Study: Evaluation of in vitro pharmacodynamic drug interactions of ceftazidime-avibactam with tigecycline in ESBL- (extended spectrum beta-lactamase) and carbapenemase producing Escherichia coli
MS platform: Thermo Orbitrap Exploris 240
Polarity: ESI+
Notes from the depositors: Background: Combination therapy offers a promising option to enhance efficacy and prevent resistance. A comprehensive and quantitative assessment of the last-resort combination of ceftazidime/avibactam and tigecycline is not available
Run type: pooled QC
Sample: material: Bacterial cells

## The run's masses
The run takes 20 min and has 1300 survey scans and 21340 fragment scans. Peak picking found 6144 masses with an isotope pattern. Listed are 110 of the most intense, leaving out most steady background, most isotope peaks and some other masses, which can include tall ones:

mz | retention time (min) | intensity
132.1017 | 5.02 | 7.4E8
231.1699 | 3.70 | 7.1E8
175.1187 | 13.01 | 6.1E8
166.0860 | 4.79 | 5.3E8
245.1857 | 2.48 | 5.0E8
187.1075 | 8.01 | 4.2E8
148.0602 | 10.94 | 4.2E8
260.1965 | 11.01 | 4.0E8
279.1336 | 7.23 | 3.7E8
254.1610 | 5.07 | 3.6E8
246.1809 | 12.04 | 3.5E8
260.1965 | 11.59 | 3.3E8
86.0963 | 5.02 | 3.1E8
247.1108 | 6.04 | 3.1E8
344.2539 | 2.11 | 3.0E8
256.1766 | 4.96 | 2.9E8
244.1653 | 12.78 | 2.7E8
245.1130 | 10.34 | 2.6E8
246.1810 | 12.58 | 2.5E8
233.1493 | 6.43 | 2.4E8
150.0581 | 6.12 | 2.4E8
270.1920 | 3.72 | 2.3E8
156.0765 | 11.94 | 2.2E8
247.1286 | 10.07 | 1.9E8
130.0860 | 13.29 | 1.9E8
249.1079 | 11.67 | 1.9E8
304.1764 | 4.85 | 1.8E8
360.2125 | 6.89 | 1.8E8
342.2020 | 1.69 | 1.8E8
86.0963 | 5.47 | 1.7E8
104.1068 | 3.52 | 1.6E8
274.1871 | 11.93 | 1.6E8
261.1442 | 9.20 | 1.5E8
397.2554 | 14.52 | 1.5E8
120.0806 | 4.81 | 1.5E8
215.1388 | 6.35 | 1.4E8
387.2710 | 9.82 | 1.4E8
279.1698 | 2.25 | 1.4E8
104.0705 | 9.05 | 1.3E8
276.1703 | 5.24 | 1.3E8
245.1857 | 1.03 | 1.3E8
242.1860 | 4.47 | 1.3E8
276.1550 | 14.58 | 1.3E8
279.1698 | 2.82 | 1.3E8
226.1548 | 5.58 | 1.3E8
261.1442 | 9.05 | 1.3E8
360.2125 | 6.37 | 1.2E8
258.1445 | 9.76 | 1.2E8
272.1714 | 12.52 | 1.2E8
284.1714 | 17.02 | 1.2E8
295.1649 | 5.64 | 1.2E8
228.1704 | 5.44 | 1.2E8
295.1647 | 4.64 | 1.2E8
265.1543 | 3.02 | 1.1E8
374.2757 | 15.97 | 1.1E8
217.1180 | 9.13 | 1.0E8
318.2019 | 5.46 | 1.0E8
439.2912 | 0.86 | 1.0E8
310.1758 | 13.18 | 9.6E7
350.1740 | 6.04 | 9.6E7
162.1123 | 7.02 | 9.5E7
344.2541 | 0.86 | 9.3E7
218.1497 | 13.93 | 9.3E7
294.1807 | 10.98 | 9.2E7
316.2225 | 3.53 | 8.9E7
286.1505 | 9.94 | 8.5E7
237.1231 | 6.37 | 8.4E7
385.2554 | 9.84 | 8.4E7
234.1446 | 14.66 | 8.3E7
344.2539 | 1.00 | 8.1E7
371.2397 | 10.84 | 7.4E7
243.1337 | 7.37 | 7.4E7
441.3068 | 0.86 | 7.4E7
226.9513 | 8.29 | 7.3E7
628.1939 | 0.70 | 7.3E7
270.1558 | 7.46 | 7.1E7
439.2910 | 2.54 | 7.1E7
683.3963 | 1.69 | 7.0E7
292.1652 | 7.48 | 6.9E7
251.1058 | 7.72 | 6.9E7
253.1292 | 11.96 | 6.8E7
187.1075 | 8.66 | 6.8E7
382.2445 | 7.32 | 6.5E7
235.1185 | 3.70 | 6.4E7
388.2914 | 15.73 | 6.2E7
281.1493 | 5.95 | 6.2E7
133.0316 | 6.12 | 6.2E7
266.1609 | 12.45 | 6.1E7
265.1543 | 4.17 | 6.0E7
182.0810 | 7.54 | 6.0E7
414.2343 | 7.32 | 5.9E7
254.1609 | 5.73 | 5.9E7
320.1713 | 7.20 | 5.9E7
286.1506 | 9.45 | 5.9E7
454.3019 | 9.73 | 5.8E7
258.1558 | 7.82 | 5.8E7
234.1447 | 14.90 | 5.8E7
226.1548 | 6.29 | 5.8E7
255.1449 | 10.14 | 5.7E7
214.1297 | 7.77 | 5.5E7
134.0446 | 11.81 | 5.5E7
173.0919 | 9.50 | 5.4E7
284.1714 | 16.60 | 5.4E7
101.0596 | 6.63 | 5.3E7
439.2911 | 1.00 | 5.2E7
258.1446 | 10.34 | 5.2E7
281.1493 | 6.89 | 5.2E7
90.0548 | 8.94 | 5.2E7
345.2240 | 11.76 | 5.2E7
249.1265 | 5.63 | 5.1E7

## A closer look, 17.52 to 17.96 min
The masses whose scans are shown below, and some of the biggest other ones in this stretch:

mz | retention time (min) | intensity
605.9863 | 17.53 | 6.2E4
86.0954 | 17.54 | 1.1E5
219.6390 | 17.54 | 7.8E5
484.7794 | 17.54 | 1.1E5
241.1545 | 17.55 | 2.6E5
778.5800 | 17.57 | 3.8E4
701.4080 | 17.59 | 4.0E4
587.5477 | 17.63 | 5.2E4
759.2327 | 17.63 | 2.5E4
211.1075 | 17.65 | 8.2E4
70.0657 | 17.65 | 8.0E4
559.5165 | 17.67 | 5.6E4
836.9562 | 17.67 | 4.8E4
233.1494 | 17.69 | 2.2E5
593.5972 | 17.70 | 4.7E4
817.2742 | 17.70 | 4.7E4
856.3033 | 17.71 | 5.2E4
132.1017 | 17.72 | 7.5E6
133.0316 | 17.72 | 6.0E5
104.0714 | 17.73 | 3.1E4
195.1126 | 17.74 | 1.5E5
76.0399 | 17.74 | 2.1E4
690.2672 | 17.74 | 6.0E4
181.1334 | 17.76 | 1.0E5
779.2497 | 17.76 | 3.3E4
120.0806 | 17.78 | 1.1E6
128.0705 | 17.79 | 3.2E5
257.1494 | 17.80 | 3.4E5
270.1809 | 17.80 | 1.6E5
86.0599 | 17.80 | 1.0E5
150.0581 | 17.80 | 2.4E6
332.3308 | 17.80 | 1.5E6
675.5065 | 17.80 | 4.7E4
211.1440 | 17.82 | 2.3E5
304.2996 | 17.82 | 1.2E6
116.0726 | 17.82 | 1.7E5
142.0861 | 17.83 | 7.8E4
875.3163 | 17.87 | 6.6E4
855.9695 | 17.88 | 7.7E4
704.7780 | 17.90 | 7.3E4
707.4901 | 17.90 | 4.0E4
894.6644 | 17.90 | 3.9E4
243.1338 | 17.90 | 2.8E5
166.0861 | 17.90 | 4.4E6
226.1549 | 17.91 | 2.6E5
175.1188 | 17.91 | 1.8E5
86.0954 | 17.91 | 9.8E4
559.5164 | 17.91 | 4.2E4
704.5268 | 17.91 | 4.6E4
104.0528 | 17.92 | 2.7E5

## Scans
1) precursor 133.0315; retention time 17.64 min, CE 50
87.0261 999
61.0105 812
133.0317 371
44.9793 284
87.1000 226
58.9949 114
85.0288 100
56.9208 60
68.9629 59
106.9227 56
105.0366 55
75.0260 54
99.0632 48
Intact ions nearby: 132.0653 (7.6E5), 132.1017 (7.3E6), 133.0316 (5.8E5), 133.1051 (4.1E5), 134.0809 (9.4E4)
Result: The ion is C5H9O2S+. (p = 1.00).
Peak formulas, by exact mass:
44.9793 CHS+ loss of C4H8O2
58.9949 C2H3S+ loss of C3H6O2
61.0105 C2H5S+ loss of C3H4O2
75.0260 C3H7S+ loss of C2H2O2
85.0288 C4H5O2+ loss of CH4S
87.0261 C4H7S+ loss of CH2O2
105.0366 C4H9OS+ loss of CO
133.0317 precursor

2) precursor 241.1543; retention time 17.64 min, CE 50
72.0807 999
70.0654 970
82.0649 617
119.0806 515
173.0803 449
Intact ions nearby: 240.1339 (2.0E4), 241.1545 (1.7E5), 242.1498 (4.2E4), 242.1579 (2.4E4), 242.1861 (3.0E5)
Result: The ion is C12H21N2O3+. (p = 0.98).
Peak formulas, by exact mass:
70.0654 C4H8N+ loss of C8H13NO3
72.0807 C4H10N+ loss of C8H11NO3
82.0649 C5H8N+ loss of C7H13NO3
119.0806 C4H11N2O2+ loss of C8H10O

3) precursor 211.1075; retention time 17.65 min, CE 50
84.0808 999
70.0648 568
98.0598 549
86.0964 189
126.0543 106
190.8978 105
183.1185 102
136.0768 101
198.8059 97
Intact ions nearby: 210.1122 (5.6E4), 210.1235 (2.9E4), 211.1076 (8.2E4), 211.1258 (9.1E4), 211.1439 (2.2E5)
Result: The ion is C10H15N2O3+. (p = 0.99).
Peak formulas, by exact mass:
70.0648 C4H8N+ loss of C6H7NO3
84.0808 C5H10N+ loss of C5H5NO3
86.0964 C5H12N+ loss of C5H3NO3
98.0598 C5H8NO+ loss of C5H7NO2
126.0543 C6H8NO2+ loss of C4H7NO

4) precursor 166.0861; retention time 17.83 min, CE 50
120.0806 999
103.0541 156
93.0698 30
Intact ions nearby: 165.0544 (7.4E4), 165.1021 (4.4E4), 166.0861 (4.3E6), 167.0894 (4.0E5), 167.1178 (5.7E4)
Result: Phenylalanine, C9H11NO2, [M+H]+, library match (level 2). SMILES NC(Cc1ccccc1)C(=O)O.
Peak formulas, by exact mass:
93.0698 C7H9+ loss of C2H3NO2
103.0541 C8H7+ loss of CH5NO2
120.0806 C8H10N+ loss of CH2O2

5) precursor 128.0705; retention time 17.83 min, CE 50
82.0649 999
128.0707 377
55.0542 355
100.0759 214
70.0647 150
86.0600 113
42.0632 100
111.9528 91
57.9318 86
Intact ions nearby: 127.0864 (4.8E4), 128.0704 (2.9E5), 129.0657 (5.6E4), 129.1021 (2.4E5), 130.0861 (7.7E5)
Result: The ion is C6H10NO2+. (p = 1.00).
Peak formulas, by exact mass:
55.0542 C4H7+ loss of C2H3NO2
70.0647 C4H8N+ loss of C2H2O2
82.0649 C5H8N+ loss of CH2O2
86.0600 C4H8NO+ loss of C2H2O
100.0759 C5H10NO+ loss of CO
128.0707 precursor

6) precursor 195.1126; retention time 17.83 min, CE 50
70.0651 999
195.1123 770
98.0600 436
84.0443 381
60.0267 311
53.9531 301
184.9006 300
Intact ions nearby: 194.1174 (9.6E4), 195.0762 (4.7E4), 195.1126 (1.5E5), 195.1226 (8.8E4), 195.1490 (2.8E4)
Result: The ion is C10H15N2O2+. (p = 0.98).
Candidates for C10H14N2O2 [M+H]+, with the chance of each:
O=C1C2CCCN2C(=O)C2CCCN12, p=26%
not listed, p=74%
Peak formulas, by exact mass:
70.0651 C4H8N+ loss of C6H7NO2
84.0443 C4H6NO+ loss of C6H9NO
98.0600 C5H8NO+ loss of C5H7NO
195.1123 precursor

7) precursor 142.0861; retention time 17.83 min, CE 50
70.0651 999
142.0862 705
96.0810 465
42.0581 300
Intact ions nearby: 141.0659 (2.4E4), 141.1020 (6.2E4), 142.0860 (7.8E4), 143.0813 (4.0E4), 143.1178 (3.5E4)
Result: The ion is C7H12NO2+. (p = 1.00).
Peak formulas, by exact mass:
70.0651 C4H8N+ loss of C3H4O2
96.0810 C6H10N+ loss of CH2O2
142.0862 precursor

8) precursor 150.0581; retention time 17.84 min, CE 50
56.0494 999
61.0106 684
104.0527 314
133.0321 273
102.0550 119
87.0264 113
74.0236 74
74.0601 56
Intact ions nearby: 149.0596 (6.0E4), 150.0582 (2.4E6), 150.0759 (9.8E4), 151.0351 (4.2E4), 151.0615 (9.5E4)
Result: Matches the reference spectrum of Methionine. Formula C5H11NO2S, ion [M+H]+, structure C(N)(CCSC)C(=O)O.
Peak formulas, by exact mass:
56.0494 C3H6N+ loss of C2H6O2S
61.0106 C2H5S+ loss of C3H7NO2
74.0236 C2H4NO2+ loss of C3H8S
74.0601 C3H8NO+ loss of C2H4OS
87.0264 C4H7S+ loss of CH5NO2
102.0550 C4H8NO2+ loss of CH4S
104.0527 C4H10NS+ loss of CH2O2
133.0321 C5H9O2S+ loss of NH3

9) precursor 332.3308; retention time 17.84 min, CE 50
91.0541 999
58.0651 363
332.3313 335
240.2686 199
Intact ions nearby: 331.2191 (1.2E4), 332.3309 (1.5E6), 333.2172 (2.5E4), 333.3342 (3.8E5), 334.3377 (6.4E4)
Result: The ion is C23H42N+. (p = 1.00). Class: Benzene and substituted derivatives.
Peak formulas, by exact mass:
58.0651 C3H8N+
91.0541 C7H7+
240.2686 C16H34N+ loss of C7H8
332.3313 precursor

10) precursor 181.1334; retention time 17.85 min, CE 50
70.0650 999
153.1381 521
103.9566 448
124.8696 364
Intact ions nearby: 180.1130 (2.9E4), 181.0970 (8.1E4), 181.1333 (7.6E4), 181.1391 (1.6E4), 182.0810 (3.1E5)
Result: The ion is C10H17N2O+. (p = 0.96).
Candidates for C10H16N2O [M+H]+, with the chance of each:
2-(3,4-dihydro-2H-pyrrol-4-yl)piperidine-1-carbaldehyde, O=CN1CCCCC1C1C=NCC1, p=10%
Smipine, O=CN1CCCCC1C1=NCCC1, p=6%
not listed, p=84%
Peak formulas, by exact mass:
70.0650 C4H8N+ loss of C6H9NO
153.1381 C9H17N2+ loss of CO

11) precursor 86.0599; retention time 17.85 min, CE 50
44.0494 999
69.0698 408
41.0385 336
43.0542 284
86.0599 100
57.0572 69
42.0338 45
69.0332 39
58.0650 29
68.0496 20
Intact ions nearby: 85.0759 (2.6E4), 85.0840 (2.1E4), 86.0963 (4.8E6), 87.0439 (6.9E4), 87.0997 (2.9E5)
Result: Likely formula C4H7NO ([M+H]+, ion C4H8NO+). (p = 0.91).
Candidates for C4H7NO [M+H]+, with the chance of each:
pyrrolidin-3-one, O=C1CCNC1, p=10%
2-methylazetidin-3-one, CC1NCC1=O, p=3%
not listed, p=87%
Peak formulas, by exact mass:
41.0385 C3H5+ loss of CH3NO
42.0338 C2H4N+ loss of C2H4O
43.0542 C3H7+ loss of HNCO
44.0494 C2H6N+ loss of C2H2O
86.0599 precursor

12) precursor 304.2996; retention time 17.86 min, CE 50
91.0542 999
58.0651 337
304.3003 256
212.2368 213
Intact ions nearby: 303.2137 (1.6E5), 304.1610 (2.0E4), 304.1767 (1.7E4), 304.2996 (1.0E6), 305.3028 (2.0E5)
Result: [M]+ of C21H38N: Benzododecinium, CCCCCCCCCCCC[N+](C)(C)Cc1ccccc1, or an isomer much like it. (p = 0.97). Class: Benzene and substituted derivatives.
Peak formulas, by exact mass:
58.0651 C3H8N+
91.0542 C7H7+
212.2368 C14H30N+ loss of C7H8
304.3003 precursor

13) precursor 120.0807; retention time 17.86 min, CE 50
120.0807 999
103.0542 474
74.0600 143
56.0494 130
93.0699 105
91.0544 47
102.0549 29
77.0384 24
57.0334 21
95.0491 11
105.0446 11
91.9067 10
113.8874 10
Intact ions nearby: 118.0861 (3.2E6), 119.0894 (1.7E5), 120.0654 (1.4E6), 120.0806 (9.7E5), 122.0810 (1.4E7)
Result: The ion is C8H10N+. May be an in-source fragment. (p = 1.00).
Peak formulas, by exact mass:
56.0494 C3H6N+ loss of C5H4
77.0384 C6H5+ loss of C2H5N
91.0544 C7H7+ loss of CH3N
93.0699 C7H9+ loss of HCN
103.0542 C8H7+ loss of NH3
120.0807 precursor

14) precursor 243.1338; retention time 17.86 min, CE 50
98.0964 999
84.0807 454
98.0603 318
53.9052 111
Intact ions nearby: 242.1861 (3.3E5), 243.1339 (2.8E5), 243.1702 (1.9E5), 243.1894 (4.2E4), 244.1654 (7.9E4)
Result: The ion is C11H19N2O4+. (p = 0.98).
Peak formulas, by exact mass:
84.0807 C5H10N+ loss of C6H9NO4
98.0603 C5H8NO+ loss of C6H11NO3
98.0964 C6H12N+ loss of C5H7NO4

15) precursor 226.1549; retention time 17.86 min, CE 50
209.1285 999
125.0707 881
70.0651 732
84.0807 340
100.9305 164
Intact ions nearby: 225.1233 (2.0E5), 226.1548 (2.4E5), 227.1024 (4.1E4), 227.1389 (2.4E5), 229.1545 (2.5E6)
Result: Likely formula C11H19N3O2 ([M+H]+, ion C11H20N3O2+). (p = 0.81). Class: Carboxylic acids and derivatives.
Peak formulas, by exact mass:
70.0651 C4H8N+ loss of C7H12N2O2
84.0807 C5H10N+ loss of C6H10N2O2
125.0707 C6H9N2O+ loss of C5H11NO
209.1285 C11H17N2O2+ loss of NH3

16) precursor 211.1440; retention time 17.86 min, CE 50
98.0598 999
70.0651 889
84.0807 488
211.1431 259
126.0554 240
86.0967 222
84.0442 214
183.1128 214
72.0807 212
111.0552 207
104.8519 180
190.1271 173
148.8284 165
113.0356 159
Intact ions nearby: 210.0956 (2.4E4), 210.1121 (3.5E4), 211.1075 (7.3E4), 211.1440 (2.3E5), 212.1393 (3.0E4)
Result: The ion is C11H19N2O2+. (p = 1.00).
Peak formulas, by exact mass:
70.0651 C4H8N+ loss of C7H11NO2
72.0807 C4H10N+ loss of C7H9NO2
84.0442 C4H6NO+ loss of C7H13NO
84.0807 C5H10N+ loss of C6H9NO2
86.0967 C5H12N+ loss of C6H7NO2
98.0598 C5H8NO+ loss of C6H11NO
111.0552 C5H7N2O+ loss of C6H12O
126.0554 C6H8NO2+ loss of C5H11N
183.1128 C9H15N2O2+ loss of C2H4
211.1431 precursor

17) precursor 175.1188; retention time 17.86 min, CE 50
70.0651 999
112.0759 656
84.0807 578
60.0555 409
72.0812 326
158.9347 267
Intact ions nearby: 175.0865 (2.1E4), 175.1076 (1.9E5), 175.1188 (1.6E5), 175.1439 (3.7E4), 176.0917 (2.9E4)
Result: The ion is C6H15N4O2+. May be an in-source fragment. (p = 1.00).
Peak formulas, by exact mass:
70.0651 C4H8N+ loss of C2H7N3O2
72.0812 C4H10N+ loss of C2H5N3O2
84.0807 C5H10N+ loss of CH5N3O2

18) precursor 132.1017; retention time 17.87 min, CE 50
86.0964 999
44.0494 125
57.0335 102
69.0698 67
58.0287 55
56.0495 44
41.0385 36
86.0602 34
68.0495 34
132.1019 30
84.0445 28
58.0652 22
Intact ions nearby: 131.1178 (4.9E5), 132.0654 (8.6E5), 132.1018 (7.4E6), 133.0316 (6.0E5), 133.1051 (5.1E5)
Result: C6H13NO2, [M+H]+: Leucine or an isomer (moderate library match). CC(C)CC(N)C(=O)O Alternative with the same formula: Norleucine (CCCCC(N)C(=O)O). (Organic acids and derivatives / Carboxylic acids and derivatives).
Peak formulas, by exact mass:
41.0385 C3H5+ loss of C3H9NO2
44.0494 C2H6N+ loss of C4H8O2
69.0698 C5H9+ loss of CH5NO2
86.0964 C5H12N+ loss of CH2O2
132.1019 precursor

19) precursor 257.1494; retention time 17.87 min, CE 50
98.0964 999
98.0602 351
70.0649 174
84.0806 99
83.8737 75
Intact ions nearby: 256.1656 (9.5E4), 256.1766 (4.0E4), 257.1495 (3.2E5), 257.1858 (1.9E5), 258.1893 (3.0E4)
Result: Likely formula C12H20N2O4 ([M+H]+, ion C12H21N2O4+). (p = 0.75).
Candidates for C12H20N2O4 [M+H]+, with the chance of each:
CCC(C)C(NC(=O)CN1CCCC1=O)C(=O)O, p=10%
CC(C)CC(NC(=O)C1CCCN1C=O)C(=O)O (in silico), p=6%
CCC(C)C(NC(=O)C1CCCN1C=O)C(=O)O (in silico), p=5%
CC(C)CC(NC(=O)CN1CCCC1=O)C(=O)O, p=3%
not listed, p=76%
Peak formulas, by exact mass:
70.0649 C4H8N+ loss of C8H13NO4
84.0806 C5H10N+ loss of C7H11NO4
98.0602 C5H8NO+ loss of C7H13NO3
98.0964 C6H12N+ loss of C6H9NO4

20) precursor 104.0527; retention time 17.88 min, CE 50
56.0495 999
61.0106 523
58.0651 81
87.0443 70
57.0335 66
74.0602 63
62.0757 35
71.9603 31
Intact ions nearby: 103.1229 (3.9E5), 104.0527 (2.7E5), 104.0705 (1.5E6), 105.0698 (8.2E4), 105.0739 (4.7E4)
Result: The ion is C4H10NS+. May be an in-source fragment. (p = 1.00).
Peak formulas, by exact mass:
56.0495 C3H6N+ loss of CH4S
58.0651 C3H8N+ loss of CH2S
61.0106 C2H5S+ loss of C2H5N

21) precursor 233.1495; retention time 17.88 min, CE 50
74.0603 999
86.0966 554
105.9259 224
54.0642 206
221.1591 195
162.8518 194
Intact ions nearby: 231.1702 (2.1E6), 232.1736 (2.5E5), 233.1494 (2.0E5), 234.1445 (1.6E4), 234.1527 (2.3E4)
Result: The ion is C10H21N2O4+. (p = 0.96).
Peak formulas, by exact mass:
74.0603 C3H8NO+ loss of C7H13NO3
86.0966 C5H12N+ loss of C5H9NO4

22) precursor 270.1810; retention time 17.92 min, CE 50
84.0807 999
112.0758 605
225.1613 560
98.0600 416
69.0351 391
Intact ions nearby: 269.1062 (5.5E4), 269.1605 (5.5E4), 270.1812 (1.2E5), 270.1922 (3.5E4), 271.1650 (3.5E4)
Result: Ion formula probably C13H24N3O3+. (p = 0.51).
Candidates for C13H23N3O3 [M+H]+, with the chance of each:
ethyl 4-(piperidine-4-carbonyl)piperazine-1-carboxylate, CCOC(=O)N1CCN(C(=O)C2CCNCC2)CC1, p=15%
not listed, p=85%
Peak formulas, by exact mass:
84.0807 C5H10N+ loss of C8H14N2O3
98.0600 C5H8NO+ loss of C8H16N2O2
112.0758 C6H10NO+ loss of C7H14N2O2

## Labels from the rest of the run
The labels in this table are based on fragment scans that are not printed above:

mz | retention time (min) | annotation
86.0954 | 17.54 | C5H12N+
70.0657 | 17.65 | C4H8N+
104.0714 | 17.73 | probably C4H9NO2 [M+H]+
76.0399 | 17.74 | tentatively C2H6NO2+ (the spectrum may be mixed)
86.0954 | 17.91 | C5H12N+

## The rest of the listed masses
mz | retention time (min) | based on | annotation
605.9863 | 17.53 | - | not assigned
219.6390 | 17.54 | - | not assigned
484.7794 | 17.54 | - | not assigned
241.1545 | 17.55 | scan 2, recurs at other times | C12H21N2O3+ (perhaps background, or a peak's tail)
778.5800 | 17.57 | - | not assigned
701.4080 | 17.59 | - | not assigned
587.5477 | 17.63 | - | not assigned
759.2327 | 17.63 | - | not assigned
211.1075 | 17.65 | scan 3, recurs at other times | C10H15N2O3+ (perhaps background, or a peak's tail)
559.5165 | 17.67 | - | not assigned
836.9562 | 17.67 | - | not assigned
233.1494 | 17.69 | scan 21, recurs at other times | C10H21N2O4+ (perhaps background, or a peak's tail)
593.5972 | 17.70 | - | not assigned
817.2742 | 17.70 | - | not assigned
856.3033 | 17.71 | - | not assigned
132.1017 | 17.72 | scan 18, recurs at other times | tentatively Leucine or an isomer, C6H13NO2 [M+H]+ (perhaps background, or a peak's tail)
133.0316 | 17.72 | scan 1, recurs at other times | C5H9O2S+ (perhaps background, or a peak's tail)
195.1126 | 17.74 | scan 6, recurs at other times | C10H15N2O2+ (perhaps background, or a peak's tail)
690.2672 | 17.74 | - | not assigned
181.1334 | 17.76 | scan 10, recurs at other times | C10H17N2O+ (perhaps background, or a peak's tail)
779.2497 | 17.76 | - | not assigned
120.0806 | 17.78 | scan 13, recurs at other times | C8H10N+ (perhaps background, or a peak's tail)
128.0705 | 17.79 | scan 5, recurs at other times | C6H10NO2+ (perhaps background, or a peak's tail)
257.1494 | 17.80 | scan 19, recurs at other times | probably C12H20N2O4 [M+H]+ (perhaps background, or a peak's tail)
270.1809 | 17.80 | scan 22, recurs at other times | tentatively C13H24N3O3+ (perhaps background, or a peak's tail)
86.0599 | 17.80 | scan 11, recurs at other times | probably C4H7NO [M+H]+ (perhaps background, or a peak's tail)
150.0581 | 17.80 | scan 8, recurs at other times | putatively Methionine, C5H11NO2S [M+H]+ (perhaps background, or a peak's tail)
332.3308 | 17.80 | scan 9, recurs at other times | C23H42N+ (perhaps background, or a peak's tail)
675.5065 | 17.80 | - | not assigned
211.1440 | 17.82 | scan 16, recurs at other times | C11H19N2O2+ (perhaps background, or a peak's tail)
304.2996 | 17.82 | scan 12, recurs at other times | Benzododecinium or an isomer, C21H38N [M]+, usually a lab contaminant (perhaps background, or a peak's tail)
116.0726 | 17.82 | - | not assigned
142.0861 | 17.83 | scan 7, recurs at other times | C7H12NO2+ (perhaps background, or a peak's tail)
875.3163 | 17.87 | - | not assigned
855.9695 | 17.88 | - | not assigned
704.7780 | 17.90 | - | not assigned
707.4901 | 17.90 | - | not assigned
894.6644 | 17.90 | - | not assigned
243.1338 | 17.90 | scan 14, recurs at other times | C11H19N2O4+ (perhaps background, or a peak's tail)
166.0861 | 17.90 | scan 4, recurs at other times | putatively Phenylalanine, C9H11NO2 [M+H]+ (perhaps background, or a peak's tail)
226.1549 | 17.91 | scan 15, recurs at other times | probably C11H19N3O2 [M+H]+ (perhaps background, or a peak's tail)
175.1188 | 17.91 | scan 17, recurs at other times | C6H15N4O2+ (perhaps background, or a peak's tail)
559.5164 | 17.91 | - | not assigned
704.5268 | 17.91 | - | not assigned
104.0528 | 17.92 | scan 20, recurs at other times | C4H10NS+ (perhaps background, or a peak's tail)